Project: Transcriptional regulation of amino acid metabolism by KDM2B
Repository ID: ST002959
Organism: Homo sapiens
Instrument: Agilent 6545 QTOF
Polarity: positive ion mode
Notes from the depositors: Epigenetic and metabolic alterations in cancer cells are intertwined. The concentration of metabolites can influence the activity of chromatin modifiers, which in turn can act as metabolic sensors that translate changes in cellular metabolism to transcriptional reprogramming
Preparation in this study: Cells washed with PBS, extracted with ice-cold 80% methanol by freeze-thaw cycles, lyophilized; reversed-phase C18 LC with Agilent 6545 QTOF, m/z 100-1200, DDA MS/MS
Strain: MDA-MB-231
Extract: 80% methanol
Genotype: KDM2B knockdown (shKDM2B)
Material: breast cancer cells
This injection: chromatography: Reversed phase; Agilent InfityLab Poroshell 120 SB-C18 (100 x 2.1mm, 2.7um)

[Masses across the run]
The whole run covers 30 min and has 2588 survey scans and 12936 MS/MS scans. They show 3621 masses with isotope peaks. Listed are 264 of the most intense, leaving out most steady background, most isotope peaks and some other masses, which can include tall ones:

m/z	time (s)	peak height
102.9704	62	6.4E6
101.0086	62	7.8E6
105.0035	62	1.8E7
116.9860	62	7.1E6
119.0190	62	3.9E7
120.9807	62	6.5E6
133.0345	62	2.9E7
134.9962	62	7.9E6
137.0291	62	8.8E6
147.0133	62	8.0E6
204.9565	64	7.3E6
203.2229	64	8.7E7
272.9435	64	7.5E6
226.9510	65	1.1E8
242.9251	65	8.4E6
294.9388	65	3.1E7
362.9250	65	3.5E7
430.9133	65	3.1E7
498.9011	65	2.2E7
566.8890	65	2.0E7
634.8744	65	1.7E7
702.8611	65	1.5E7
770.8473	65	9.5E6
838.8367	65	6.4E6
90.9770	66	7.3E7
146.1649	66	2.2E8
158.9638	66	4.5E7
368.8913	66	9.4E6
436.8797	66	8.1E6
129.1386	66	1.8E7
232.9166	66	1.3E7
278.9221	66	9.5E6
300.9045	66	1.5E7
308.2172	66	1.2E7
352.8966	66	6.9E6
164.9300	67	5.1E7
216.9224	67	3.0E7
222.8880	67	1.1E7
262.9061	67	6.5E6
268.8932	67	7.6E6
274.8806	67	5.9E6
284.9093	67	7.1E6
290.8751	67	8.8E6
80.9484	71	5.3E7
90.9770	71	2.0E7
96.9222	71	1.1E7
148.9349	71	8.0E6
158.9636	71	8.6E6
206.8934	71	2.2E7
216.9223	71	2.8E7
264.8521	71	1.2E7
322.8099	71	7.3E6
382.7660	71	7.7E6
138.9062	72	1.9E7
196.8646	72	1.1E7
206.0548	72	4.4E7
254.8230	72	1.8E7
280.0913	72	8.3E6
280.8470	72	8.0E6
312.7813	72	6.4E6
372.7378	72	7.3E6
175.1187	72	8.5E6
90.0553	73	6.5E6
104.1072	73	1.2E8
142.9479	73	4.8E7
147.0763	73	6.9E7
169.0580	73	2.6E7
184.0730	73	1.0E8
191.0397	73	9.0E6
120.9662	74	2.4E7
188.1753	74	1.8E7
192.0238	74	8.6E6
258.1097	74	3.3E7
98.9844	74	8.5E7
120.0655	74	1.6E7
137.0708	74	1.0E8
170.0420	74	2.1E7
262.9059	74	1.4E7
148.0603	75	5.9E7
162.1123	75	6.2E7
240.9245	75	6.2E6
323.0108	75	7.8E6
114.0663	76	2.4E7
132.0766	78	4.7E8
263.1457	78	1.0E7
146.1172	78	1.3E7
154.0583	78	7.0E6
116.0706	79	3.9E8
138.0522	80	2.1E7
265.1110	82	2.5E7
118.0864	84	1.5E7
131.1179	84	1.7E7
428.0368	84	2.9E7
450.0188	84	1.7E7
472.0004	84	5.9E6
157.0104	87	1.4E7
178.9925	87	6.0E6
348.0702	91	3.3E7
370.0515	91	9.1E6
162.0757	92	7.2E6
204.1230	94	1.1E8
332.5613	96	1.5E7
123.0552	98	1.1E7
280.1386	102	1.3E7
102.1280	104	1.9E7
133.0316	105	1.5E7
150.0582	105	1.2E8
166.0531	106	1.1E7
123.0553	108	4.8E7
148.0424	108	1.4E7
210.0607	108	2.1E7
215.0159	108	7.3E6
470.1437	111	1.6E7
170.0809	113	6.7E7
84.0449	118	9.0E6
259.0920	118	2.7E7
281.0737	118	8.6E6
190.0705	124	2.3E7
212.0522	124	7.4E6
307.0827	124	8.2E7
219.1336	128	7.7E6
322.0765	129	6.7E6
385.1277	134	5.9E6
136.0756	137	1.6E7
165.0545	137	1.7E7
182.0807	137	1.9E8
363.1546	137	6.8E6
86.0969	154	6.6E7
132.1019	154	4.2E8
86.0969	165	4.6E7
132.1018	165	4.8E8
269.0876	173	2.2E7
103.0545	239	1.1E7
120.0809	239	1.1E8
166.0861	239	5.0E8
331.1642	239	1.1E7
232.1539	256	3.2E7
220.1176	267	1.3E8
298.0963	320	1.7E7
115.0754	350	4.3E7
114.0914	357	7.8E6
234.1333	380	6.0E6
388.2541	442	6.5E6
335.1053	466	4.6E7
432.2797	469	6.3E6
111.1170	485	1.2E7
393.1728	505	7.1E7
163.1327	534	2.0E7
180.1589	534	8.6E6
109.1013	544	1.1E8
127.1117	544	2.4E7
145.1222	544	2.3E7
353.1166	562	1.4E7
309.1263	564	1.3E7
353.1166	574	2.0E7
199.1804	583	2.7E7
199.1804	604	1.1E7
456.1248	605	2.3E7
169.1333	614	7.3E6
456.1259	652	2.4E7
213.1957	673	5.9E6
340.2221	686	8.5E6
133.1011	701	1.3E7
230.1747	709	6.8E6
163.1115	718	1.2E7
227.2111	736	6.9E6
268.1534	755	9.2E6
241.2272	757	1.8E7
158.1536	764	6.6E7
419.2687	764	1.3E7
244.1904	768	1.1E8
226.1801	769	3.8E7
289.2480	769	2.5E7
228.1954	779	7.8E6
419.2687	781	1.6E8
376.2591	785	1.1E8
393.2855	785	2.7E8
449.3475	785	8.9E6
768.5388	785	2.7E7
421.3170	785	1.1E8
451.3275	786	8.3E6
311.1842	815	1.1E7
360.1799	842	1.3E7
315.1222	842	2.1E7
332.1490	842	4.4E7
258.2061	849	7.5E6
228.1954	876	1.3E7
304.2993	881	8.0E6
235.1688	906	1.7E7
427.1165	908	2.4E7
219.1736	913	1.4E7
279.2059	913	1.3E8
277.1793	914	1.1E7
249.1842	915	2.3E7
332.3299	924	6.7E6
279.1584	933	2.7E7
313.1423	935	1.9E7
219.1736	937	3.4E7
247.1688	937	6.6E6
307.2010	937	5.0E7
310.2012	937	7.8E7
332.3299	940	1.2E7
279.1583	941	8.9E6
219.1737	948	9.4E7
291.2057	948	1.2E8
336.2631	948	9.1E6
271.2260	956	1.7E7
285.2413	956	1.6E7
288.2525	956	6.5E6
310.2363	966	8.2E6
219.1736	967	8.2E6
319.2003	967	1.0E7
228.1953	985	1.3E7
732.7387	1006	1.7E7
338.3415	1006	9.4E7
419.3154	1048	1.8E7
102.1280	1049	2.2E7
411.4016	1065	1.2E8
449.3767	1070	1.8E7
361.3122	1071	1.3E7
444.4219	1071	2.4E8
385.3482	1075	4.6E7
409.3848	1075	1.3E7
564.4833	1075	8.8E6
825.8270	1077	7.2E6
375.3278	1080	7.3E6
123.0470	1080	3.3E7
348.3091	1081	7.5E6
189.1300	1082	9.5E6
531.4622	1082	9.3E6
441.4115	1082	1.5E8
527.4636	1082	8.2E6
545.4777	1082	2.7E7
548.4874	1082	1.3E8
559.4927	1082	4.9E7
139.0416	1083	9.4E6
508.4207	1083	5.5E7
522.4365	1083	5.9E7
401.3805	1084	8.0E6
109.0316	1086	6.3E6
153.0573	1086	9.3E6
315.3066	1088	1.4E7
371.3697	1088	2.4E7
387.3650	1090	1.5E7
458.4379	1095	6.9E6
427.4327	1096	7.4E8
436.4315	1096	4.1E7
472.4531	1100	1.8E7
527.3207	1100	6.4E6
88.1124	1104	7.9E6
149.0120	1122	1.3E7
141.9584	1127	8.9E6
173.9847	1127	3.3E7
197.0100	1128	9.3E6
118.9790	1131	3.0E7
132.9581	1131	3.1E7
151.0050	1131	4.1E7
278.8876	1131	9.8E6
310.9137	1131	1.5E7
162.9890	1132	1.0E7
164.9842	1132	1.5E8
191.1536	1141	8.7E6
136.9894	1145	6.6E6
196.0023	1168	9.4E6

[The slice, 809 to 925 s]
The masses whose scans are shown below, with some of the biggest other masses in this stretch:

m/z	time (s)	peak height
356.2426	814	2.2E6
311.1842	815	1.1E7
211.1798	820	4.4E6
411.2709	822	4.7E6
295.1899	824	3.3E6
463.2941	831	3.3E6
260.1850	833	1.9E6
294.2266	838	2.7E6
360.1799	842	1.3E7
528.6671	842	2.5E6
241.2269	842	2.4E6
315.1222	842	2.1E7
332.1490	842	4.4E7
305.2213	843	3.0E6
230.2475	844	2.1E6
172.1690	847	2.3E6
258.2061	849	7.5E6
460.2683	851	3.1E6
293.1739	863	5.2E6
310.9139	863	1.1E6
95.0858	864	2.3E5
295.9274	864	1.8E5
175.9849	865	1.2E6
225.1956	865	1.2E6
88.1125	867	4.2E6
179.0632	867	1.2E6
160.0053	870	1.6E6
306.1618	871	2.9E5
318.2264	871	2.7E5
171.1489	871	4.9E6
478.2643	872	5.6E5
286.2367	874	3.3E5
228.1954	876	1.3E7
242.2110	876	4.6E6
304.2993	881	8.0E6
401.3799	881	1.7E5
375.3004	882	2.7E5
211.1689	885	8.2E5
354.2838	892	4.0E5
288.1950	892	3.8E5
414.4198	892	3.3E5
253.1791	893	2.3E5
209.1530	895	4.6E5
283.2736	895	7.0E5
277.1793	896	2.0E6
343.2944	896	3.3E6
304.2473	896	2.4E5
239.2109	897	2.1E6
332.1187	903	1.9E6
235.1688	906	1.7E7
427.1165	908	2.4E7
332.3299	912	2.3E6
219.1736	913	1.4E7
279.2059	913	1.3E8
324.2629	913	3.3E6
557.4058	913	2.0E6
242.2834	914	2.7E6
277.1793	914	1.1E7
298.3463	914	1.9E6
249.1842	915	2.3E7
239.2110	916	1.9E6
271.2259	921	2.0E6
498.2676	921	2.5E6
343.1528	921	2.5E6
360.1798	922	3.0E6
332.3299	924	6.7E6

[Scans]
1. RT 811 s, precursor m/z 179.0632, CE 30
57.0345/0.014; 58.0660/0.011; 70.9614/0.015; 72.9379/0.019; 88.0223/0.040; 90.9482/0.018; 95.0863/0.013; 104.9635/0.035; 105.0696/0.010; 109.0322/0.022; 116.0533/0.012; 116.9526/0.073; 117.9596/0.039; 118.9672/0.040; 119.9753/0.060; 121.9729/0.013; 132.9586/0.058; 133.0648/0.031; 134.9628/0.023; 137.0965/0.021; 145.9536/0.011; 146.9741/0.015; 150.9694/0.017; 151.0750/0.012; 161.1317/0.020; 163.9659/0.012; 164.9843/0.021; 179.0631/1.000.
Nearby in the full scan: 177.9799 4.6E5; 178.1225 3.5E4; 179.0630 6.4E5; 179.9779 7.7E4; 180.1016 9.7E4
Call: Low-mass fragments fit 105.0696 C8H9+. No formula scored well. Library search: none.

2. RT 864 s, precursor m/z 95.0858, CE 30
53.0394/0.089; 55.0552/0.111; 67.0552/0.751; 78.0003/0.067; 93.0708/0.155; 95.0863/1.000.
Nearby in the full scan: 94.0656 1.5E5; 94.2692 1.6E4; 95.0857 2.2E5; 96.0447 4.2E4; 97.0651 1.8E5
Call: Ion formula C7H11+; adduct and structure open.
Peaks:
- m/z 95.0863 precursor
- m/z 67.0552 C5H7+ loss of C2H4
- m/z 55.0552 C4H7+ loss of C3H4
- m/z 53.0394 C4H5+ loss of C3H6

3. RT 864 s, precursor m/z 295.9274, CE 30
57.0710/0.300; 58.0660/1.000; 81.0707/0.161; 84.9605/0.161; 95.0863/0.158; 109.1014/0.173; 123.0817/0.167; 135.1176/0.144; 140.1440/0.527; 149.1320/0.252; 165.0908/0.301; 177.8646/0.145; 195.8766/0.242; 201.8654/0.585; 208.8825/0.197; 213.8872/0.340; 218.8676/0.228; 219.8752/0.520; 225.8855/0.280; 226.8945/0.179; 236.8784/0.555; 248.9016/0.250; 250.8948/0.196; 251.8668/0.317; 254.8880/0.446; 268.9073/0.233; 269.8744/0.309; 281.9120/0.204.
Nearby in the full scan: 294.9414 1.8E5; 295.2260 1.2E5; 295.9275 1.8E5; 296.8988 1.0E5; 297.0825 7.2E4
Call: Likely inorganic or metal-containing ion. The spectrum may be mixed.

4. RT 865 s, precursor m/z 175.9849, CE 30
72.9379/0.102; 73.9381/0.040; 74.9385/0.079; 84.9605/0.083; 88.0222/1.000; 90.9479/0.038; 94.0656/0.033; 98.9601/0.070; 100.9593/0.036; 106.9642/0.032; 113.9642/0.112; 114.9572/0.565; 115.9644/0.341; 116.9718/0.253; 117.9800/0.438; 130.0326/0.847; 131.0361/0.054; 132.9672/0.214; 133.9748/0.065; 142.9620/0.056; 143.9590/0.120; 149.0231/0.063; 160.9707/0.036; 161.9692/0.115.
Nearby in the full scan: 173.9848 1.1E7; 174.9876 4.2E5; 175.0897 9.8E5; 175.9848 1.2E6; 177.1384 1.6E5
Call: Precursor loses CH4O to 143.9590, C2H4O2 to 115.9644. No formula scored well. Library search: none.

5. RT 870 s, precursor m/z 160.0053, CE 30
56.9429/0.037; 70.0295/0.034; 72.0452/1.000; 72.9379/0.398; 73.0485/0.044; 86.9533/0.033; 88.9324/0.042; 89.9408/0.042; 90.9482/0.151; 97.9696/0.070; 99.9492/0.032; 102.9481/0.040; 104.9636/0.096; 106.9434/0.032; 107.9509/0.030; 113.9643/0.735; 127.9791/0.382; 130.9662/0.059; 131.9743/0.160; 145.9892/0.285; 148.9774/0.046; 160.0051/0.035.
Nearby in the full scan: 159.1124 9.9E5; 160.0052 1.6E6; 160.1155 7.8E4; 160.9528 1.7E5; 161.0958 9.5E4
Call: Likely inorganic or metal-containing ion.

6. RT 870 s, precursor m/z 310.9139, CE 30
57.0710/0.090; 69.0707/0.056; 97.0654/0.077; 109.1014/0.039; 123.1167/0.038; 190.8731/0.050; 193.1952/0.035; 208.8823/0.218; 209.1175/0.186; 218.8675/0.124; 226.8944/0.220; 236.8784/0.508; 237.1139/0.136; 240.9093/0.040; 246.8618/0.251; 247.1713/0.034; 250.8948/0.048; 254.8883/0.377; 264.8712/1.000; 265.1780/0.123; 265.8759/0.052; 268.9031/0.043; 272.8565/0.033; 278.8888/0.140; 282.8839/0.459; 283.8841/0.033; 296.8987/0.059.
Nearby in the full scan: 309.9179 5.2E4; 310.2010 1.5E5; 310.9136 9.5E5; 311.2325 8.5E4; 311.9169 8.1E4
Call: Likely inorganic or metal-containing ion.

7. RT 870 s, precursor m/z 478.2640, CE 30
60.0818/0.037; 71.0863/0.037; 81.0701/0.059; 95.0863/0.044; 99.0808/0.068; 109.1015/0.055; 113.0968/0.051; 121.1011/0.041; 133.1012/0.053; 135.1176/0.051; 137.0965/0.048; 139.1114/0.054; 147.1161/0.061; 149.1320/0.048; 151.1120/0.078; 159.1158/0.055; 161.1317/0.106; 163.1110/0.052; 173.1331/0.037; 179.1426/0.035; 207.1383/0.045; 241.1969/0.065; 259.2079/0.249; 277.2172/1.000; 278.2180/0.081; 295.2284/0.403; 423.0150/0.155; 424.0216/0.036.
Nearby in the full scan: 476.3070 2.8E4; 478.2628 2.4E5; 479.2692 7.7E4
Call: Low-mass fragments fit 151.1120 C10H15O+, 135.1176 C10H15+, 133.1012 C10H13+, 113.0968 C7H13O+, 109.1015 C8H13+, 99.0808 C6H11O+, 81.0701 C6H9+. No formula scored well. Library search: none.

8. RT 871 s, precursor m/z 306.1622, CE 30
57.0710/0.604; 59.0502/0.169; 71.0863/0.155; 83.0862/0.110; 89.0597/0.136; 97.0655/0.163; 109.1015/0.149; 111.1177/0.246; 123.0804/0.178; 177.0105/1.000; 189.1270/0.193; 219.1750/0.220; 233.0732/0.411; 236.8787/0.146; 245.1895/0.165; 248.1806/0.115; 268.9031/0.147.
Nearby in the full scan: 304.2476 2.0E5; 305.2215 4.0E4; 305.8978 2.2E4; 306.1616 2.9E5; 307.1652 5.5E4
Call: Low-mass fragments fit 111.1177 C8H15+, 109.1015 C8H13+, 97.0655 C6H9O+, 89.0597 C4H9O2+, 83.0862 C6H11+, 71.0863 C5H11+. No formula scored well. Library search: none.

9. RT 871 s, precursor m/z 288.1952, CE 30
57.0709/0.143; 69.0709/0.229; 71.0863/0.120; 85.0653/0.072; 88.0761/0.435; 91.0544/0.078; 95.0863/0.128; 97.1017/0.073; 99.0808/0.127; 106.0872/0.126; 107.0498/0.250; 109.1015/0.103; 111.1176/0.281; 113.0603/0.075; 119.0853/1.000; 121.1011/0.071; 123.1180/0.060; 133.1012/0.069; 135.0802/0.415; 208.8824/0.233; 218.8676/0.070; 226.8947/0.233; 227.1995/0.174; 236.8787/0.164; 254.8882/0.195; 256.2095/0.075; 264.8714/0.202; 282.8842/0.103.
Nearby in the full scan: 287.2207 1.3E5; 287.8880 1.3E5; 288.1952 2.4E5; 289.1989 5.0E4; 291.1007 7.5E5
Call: Ion formula C18H26NO2+; adduct and structure open.
Peaks:
- m/z 135.0802 C9H11O+
- m/z 133.1012 C10H13+
- m/z 123.1180 C9H15+
- m/z 121.1011 C9H13+
- m/z 119.0853 C9H11+
- m/z 113.0603 C6H9O2+
- m/z 111.1176 C8H15+
- m/z 109.1015 C8H13+
- m/z 107.0498 C7H7O+
- m/z 99.0808 C6H11O+
- m/z 97.1017 C7H13+
- m/z 95.0863 C7H11+
- m/z 91.0544 C7H7+
- m/z 85.0653 C5H9O+
- m/z 71.0863 C5H11+
- m/z 69.0709 C5H9+
- m/z 57.0709 C4H9+

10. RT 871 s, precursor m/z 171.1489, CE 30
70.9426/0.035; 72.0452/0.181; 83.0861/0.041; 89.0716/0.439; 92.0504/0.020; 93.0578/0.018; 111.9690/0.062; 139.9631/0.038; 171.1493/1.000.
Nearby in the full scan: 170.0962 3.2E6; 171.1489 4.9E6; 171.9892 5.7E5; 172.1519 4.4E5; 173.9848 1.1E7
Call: [M+H]+ of C9H18N2O; best candidate, uncertain: 3-Cyclohexyl-1,1-dimethylurea, CN(C)C(=O)NC1CCCCC1.
Peaks:
- m/z 171.1493 precursor
- m/z 92.0504 C6H6N+
- m/z 89.0716 C3H9N2O+ loss of C6H10
- m/z 83.0861 C6H11+ loss of C3H8N2O
- m/z 72.0452 C3H6NO+ loss of C6H13N
Structure candidates for C9H18N2O [M+H]+, most likely first:
- 3-Cyclohexyl-1,1-dimethylurea, CN(C)C(=O)NC1CCCCC1: 0.64
- none of these: 0.36

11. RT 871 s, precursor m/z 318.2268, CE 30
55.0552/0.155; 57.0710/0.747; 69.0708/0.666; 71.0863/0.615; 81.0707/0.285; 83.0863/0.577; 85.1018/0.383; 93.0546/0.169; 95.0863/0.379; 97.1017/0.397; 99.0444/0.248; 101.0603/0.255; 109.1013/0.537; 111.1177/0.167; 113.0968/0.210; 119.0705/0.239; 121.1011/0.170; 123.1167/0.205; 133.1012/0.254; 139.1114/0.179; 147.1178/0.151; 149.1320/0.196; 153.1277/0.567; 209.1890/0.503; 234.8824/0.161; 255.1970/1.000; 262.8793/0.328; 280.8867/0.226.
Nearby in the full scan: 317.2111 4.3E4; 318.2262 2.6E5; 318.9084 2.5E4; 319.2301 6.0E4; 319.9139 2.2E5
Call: Ion C16H32NO5+, likely [M+NH4]+ of C16H28O5; structure open.
Peaks:
- m/z 255.1970 C15H27O3+ loss of CH5NO2
- m/z 153.1277 C10H17O+
- m/z 149.1320 C11H17+
- m/z 147.1178 C11H15+
- m/z 139.1114 C9H15O+
- m/z 133.1012 C10H13+
- m/z 123.1167 C9H15+
- m/z 121.1011 C9H13+
- m/z 119.0705 C5H11O3+
- m/z 113.0968 C7H13O+
- m/z 111.1177 C8H15+
- m/z 109.1013 C8H13+
- m/z 101.0603 C5H9O2+
- m/z 99.0444 C5H7O2+
- m/z 97.1017 C7H13+
- m/z 95.0863 C7H11+
- m/z 93.0546 C3H9O3+
- m/z 85.1018 C6H13+
- m/z 83.0863 C6H11+
- m/z 81.0707 C6H9+
- m/z 71.0863 C5H11+
- m/z 69.0708 C5H9+
- m/z 57.0710 C4H9+
- m/z 55.0552 C4H7+

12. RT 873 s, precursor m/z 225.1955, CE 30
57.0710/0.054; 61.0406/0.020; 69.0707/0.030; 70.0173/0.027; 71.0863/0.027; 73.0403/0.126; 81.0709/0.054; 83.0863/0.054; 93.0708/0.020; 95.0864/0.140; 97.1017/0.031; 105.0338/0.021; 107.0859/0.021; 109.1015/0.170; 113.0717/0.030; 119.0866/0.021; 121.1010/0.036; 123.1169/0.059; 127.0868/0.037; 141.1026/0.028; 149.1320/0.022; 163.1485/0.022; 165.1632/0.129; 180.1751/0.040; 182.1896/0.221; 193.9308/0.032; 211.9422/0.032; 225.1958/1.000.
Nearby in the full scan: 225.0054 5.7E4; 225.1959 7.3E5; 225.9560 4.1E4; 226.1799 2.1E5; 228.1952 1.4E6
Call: Tentative composition C13H25N2O+. The call may need more than this one scan.
Peaks:
- m/z 225.1958 precursor
- m/z 180.1751 C12H22N+ loss of CH3NO
- m/z 163.1485 C12H19+ loss of CH6N2O
- m/z 149.1320 C11H17+ loss of C2H8N2O
- m/z 141.1026 C7H13N2O+ loss of C6H12
- m/z 127.0868 C6H11N2O+ loss of C7H14
- m/z 123.1169 C9H15+
- m/z 121.1010 C9H13+
- m/z 119.0866 C9H11+
- m/z 113.0717 C5H9N2O+
- m/z 109.1015 C8H13+
- m/z 107.0859 C8H11+
- m/z 105.0338 C7H5O+
- m/z 97.1017 C7H13+
- m/z 95.0864 C7H11+
- m/z 93.0708 C7H9+
- m/z 83.0863 C6H11+
- m/z 81.0709 C6H9+
- m/z 73.0403 C2H5N2O+
- m/z 71.0863 C5H11+
- m/z 69.0707 C5H9+
- m/z 57.0710 C4H9+

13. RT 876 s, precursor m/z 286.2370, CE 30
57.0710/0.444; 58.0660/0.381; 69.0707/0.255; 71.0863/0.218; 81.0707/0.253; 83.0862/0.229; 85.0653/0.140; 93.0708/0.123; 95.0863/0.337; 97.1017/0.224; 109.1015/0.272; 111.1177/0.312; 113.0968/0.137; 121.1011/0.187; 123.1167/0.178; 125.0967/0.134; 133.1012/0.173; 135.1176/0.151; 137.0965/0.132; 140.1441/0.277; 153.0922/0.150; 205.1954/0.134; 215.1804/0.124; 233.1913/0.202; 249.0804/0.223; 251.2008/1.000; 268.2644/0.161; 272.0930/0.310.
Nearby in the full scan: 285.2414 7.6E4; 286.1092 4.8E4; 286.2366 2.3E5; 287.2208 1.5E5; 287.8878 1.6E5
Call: Ion formula C16H32NO3+; adduct and structure open.
Peaks:
- m/z 251.2008 C16H27O2+ loss of H2O + NH3
- m/z 233.1913 C16H25O+ loss of 2 H2O + NH3
- m/z 215.1804 C16H23+
- m/z 205.1954 C15H25+
- m/z 153.0922 C9H13O2+
- m/z 137.0965 C9H13O+
- m/z 135.1176 C10H15+
- m/z 133.1012 C10H13+
- m/z 125.0967 C8H13O+
- m/z 123.1167 C9H15+
- m/z 121.1011 C9H13+
- m/z 113.0968 C7H13O+
- m/z 111.1177 C8H15+
- m/z 109.1015 C8H13+
- m/z 97.1017 C7H13+
- m/z 95.0863 C7H11+
- m/z 93.0708 C7H9+
- m/z 85.0653 C5H9O+
- m/z 83.0862 C6H11+
- m/z 81.0707 C6H9+
- m/z 71.0863 C5H11+
- m/z 69.0707 C5H9+
- m/z 57.0710 C4H9+

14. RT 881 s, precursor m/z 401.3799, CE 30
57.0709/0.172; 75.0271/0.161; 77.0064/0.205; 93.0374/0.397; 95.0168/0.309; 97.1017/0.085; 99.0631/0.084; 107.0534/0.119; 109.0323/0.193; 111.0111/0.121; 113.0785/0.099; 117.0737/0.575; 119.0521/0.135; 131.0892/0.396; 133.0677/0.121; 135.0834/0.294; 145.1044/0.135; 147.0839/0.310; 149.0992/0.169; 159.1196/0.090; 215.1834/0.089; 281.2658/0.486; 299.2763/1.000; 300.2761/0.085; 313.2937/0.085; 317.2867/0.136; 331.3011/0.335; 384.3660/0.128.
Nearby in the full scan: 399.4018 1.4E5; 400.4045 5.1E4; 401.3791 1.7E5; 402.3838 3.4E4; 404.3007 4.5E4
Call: Low-mass fragments fit 97.1017 C7H13+. No formula scored well. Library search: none.

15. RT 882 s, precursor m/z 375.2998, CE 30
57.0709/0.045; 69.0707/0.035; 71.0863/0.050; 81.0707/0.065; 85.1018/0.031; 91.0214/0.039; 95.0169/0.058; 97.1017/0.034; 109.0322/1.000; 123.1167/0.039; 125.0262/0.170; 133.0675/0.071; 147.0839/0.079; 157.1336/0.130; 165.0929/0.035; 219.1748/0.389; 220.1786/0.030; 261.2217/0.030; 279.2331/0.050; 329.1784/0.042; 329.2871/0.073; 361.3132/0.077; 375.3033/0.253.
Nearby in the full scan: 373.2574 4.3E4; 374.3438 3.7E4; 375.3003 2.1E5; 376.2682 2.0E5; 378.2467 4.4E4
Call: Ion formula C23H39N2O2+; adduct and structure open. This scan alone may not settle the call. Some main peaks are unassigned, so the spectrum may be mixed.

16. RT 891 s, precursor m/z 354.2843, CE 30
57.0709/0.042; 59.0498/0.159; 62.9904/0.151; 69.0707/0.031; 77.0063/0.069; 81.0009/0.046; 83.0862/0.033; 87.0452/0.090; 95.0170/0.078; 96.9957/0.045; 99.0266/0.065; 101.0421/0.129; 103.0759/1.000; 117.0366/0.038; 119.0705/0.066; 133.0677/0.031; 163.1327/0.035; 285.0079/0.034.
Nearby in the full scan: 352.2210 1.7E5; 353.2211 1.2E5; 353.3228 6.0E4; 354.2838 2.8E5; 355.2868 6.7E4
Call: Ion C17H40NO6+, likely [M+NH4]+ of C17H36O6; structure open. Class: Organooxygen compounds. This scan alone may not settle the call.
Peaks:
- m/z 119.0705 C5H11O3+
- m/z 103.0759 C5H11O2+
- m/z 87.0452 C4H7O2+
- m/z 59.0498 C3H7O+
- m/z 57.0709 C4H9+
Structure candidates for C17H36O6 [M+NH4]+, most likely first:
- CCCCOCCOCCOCOCCOCCOCCCC: 0.38
- none of these: 0.62

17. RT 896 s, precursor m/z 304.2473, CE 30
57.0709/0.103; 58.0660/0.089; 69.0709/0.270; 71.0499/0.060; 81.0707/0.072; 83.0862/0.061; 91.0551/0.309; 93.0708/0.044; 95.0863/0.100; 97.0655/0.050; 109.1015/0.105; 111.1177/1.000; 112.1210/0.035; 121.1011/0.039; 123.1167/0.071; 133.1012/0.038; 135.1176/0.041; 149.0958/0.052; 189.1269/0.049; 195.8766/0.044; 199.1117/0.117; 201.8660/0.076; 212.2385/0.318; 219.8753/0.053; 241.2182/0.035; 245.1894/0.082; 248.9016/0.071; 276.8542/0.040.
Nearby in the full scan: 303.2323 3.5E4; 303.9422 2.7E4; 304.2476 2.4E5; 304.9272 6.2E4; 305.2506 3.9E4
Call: Tentative composition C16H34NO4+.
Peaks:
- m/z 212.2385 C14H30N+ loss of C2H4O4
- m/z 149.0958 C10H13O+
- m/z 135.1176 C10H15+
- m/z 123.1167 C9H15+
- m/z 111.1177 C8H15+
- m/z 109.1015 C8H13+
- m/z 97.0655 C6H9O+
- m/z 95.0863 C7H11+
- m/z 93.0708 C7H9+
- m/z 91.0551 C7H7+
- m/z 83.0862 C6H11+
- m/z 81.0707 C6H9+
- m/z 71.0499 C4H7O+
- m/z 69.0709 C5H9+
- m/z 57.0709 C4H9+

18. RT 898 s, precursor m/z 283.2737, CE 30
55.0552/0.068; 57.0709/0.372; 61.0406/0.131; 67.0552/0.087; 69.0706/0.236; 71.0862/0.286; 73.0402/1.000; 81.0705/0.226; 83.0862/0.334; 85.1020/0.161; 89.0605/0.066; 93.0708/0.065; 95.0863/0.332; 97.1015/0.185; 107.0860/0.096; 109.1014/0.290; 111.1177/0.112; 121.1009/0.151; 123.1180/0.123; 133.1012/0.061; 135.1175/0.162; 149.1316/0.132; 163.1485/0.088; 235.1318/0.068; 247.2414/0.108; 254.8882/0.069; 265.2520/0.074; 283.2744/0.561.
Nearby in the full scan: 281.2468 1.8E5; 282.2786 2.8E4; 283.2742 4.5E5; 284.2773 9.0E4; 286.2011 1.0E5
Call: Ion C17H35N2O+, likely [M+H]+ of C17H34N2O; structure open.
Peaks:
- m/z 283.2744 precursor
- m/z 135.1175 C10H15+
- m/z 133.1012 C10H13+
- m/z 123.1180 C9H15+
- m/z 121.1009 C9H13+
- m/z 111.1177 C8H15+
- m/z 109.1014 C8H13+
- m/z 107.0860 C8H11+
- m/z 97.1015 C7H13+
- m/z 95.0863 C7H11+
- m/z 93.0708 C7H9+
- m/z 85.1020 C6H13+
- m/z 83.0862 C6H11+
- m/z 81.0705 C6H9+
- m/z 73.0402 C2H5N2O+
- m/z 71.0862 C5H11+
- m/z 69.0706 C5H9+
- m/z 67.0552 C5H7+
- m/z 57.0709 C4H9+
- m/z 55.0552 C4H7+
Structure candidates for C17H34N2O [M+H]+, most likely first:
- [(Z)-hexadec-7-enyl]urea, CCCCCCCCC=CCCCCCCNC(N)=O: 0.46
- none of these: 0.54

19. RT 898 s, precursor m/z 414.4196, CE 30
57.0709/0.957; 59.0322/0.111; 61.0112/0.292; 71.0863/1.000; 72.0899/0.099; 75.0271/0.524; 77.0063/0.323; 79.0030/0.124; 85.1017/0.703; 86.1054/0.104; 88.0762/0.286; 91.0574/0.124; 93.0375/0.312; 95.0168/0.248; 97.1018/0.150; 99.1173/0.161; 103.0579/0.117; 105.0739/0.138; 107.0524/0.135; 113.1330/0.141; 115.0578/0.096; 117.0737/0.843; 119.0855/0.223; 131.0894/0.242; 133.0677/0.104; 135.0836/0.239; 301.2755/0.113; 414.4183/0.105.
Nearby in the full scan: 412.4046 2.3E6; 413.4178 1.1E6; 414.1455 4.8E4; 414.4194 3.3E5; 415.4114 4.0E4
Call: Low-mass fragments fit 119.0855 C9H11+, 113.1330 C8H17+, 99.1173 C7H15+, 97.1018 C7H13+, 88.0762 C4H10NO+, 85.1017 C6H13+, 71.0863 C5H11+. No formula scored well. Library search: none.

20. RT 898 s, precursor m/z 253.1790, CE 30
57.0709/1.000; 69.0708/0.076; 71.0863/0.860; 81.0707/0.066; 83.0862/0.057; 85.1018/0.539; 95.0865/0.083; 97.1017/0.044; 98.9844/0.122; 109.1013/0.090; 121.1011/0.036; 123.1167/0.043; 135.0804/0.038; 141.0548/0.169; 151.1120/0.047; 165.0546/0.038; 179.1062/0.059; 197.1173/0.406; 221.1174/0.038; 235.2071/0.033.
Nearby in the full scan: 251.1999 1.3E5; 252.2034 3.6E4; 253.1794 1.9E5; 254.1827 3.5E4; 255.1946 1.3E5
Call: Ion C15H25O3+, likely [M+H]+ of C15H24O3; structure open.
Peaks:
- m/z 197.1173 C11H17O3+ loss of C4H8
- m/z 151.1120 C10H15O+
- m/z 141.0548 C7H9O3+
- m/z 123.1167 C9H15+
- m/z 109.1013 C8H13+
- m/z 97.1017 C7H13+
- m/z 95.0865 C7H11+
- m/z 85.1018 C6H13+
- m/z 83.0862 C6H11+
- m/z 81.0707 C6H9+
- m/z 71.0863 C5H11+
- m/z 69.0708 C5H9+
- m/z 57.0709 C4H9+

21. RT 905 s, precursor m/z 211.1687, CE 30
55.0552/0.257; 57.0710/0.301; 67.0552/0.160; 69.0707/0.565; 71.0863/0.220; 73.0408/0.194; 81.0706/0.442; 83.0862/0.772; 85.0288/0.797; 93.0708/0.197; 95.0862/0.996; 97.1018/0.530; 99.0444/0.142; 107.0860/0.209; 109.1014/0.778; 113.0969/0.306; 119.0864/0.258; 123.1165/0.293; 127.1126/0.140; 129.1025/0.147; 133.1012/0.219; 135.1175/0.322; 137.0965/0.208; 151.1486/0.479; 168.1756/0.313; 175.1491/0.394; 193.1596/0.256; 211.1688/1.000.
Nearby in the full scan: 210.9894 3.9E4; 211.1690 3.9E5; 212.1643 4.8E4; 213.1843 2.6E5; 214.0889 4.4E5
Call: Precursor loses H2O to 193.1596, 2 H2O to 175.1491, C2H4O2 to 151.1486. Low-mass fragments fit 151.1486 C11H19+, 137.0965 C9H13O+, 135.1175 C10H15+, 127.1126 C8H15O+, 113.0969 C7H13O+, 109.1014 C8H13+, 107.0860 C8H11+, 99.0444 C5H7O2+, 97.1018 C7H13+, 95.0862 C7H11+, 93.0708 C7H9+, 85.0288 C4H5O2+, 83.0862 C6H11+, 81.0706 C6H9+, 71.0863 C5H11+, 69.0707 C5H9+. No formula scored well. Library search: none.

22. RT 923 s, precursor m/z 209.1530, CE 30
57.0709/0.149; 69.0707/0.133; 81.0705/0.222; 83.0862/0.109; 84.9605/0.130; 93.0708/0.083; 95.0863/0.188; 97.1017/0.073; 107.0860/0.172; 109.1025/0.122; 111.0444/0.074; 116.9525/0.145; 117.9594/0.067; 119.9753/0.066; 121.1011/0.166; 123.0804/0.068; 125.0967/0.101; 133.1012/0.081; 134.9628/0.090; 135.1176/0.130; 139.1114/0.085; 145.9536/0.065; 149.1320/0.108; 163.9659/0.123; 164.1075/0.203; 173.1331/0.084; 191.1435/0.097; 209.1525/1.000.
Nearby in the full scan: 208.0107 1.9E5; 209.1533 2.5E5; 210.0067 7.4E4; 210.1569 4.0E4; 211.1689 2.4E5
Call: Precursor loses H2O to 191.1435, 2 H2O to 173.1331, C2H4O2 to 149.1320. Low-mass fragments fit 164.1075 C10H14NO+, 135.1176 C10H15+, 133.1012 C10H13+, 125.0967 C8H13O+, 121.1011 C9H13+, 111.0444 C6H7O2+, 107.0860 C8H11+, 97.1017 C7H13+, 95.0863 C7H11+, 93.0708 C7H9+, 83.0862 C6H11+, 81.0705 C6H9+, 69.0707 C5H9+. No formula scored well. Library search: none.

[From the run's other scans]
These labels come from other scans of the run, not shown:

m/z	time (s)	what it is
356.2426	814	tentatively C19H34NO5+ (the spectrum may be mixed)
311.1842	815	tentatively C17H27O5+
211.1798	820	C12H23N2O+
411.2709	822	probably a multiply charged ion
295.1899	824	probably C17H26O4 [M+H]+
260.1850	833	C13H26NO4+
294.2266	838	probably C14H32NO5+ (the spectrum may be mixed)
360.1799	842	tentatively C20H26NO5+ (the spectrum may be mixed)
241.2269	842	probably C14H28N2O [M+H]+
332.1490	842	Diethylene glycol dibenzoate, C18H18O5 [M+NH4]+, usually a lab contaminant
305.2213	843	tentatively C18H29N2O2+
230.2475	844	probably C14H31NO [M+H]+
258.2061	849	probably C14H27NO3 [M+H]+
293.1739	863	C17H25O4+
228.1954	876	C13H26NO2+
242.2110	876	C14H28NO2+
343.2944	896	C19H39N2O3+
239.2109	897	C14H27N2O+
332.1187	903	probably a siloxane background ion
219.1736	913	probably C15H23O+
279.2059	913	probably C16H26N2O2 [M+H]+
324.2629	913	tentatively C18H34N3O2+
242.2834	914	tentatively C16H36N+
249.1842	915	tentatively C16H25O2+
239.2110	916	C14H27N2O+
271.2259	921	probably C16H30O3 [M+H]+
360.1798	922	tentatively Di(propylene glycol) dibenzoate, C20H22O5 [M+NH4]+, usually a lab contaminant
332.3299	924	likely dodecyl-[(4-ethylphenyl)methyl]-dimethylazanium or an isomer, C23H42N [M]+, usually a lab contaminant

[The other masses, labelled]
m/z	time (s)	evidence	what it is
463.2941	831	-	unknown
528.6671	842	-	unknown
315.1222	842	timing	probably [M+H]+ of the molecule that gives 332.1490 (Diethylene glycol dibenzoate), usually a lab contaminant
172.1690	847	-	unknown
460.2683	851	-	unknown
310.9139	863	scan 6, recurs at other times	probably an inorganic or metal-containing ion (perhaps background, or a peak's tail)
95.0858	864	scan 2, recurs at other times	C7H11+ (perhaps background, or a peak's tail)
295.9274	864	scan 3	probably an inorganic or metal-containing ion
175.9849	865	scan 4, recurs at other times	unknown (perhaps background, or a peak's tail)
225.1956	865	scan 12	tentatively C13H25N2O+
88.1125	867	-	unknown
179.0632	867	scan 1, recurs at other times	unknown (perhaps background, or a peak's tail)
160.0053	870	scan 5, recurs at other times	probably an inorganic or metal-containing ion (perhaps background, or a peak's tail)
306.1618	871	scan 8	unknown
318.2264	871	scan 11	probably C16H28O5 [M+NH4]+
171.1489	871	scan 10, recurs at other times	tentatively 3-Cyclohexyl-1,1-dimethylurea, C9H18N2O [M+H]+ (perhaps background, or a peak's tail)
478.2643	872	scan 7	unknown
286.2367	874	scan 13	C16H32NO3+
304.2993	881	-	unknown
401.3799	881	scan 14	unknown
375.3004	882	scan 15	probably C23H39N2O2+ (the spectrum may be mixed)
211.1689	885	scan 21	unknown
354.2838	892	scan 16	probably C17H36O6 [M+NH4]+
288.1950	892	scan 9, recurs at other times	C18H26NO2+ (perhaps background, or a peak's tail)
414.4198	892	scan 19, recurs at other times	unknown (perhaps background, or a peak's tail)
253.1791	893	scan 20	probably C15H24O3 [M+H]+
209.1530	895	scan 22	unknown
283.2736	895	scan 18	probably C17H34N2O [M+H]+
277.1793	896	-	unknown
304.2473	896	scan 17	tentatively C16H34NO4+
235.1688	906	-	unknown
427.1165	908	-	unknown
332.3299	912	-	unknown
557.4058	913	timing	probably [2M+H]+ of the molecule that gives 279.2059 (C16H26N2O2)
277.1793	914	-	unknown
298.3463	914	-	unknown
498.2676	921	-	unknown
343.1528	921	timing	probably [M+H]+ of the molecule that gives 360.1798 (tentatively Di(propylene glycol) dibenzoate), usually a lab contaminant

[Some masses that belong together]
- At 842 s, 2 masses probably come from one molecule, Diethylene glycol dibenzoate (C18H18O5), usually a lab contaminant: 332.1490 [M+NH4]+ and 315.1222 [M+H]+.
- At 913 s, 2 masses probably come from one molecule, C16H26N2O2: 279.2059 [M+H]+ and 557.4058 [2M+H]+.
- At 922 s, 2 masses probably come from one molecule, tentatively Di(propylene glycol) dibenzoate (C20H22O5), usually a lab contaminant: 360.1798 [M+NH4]+ and 343.1528 [M+H]+.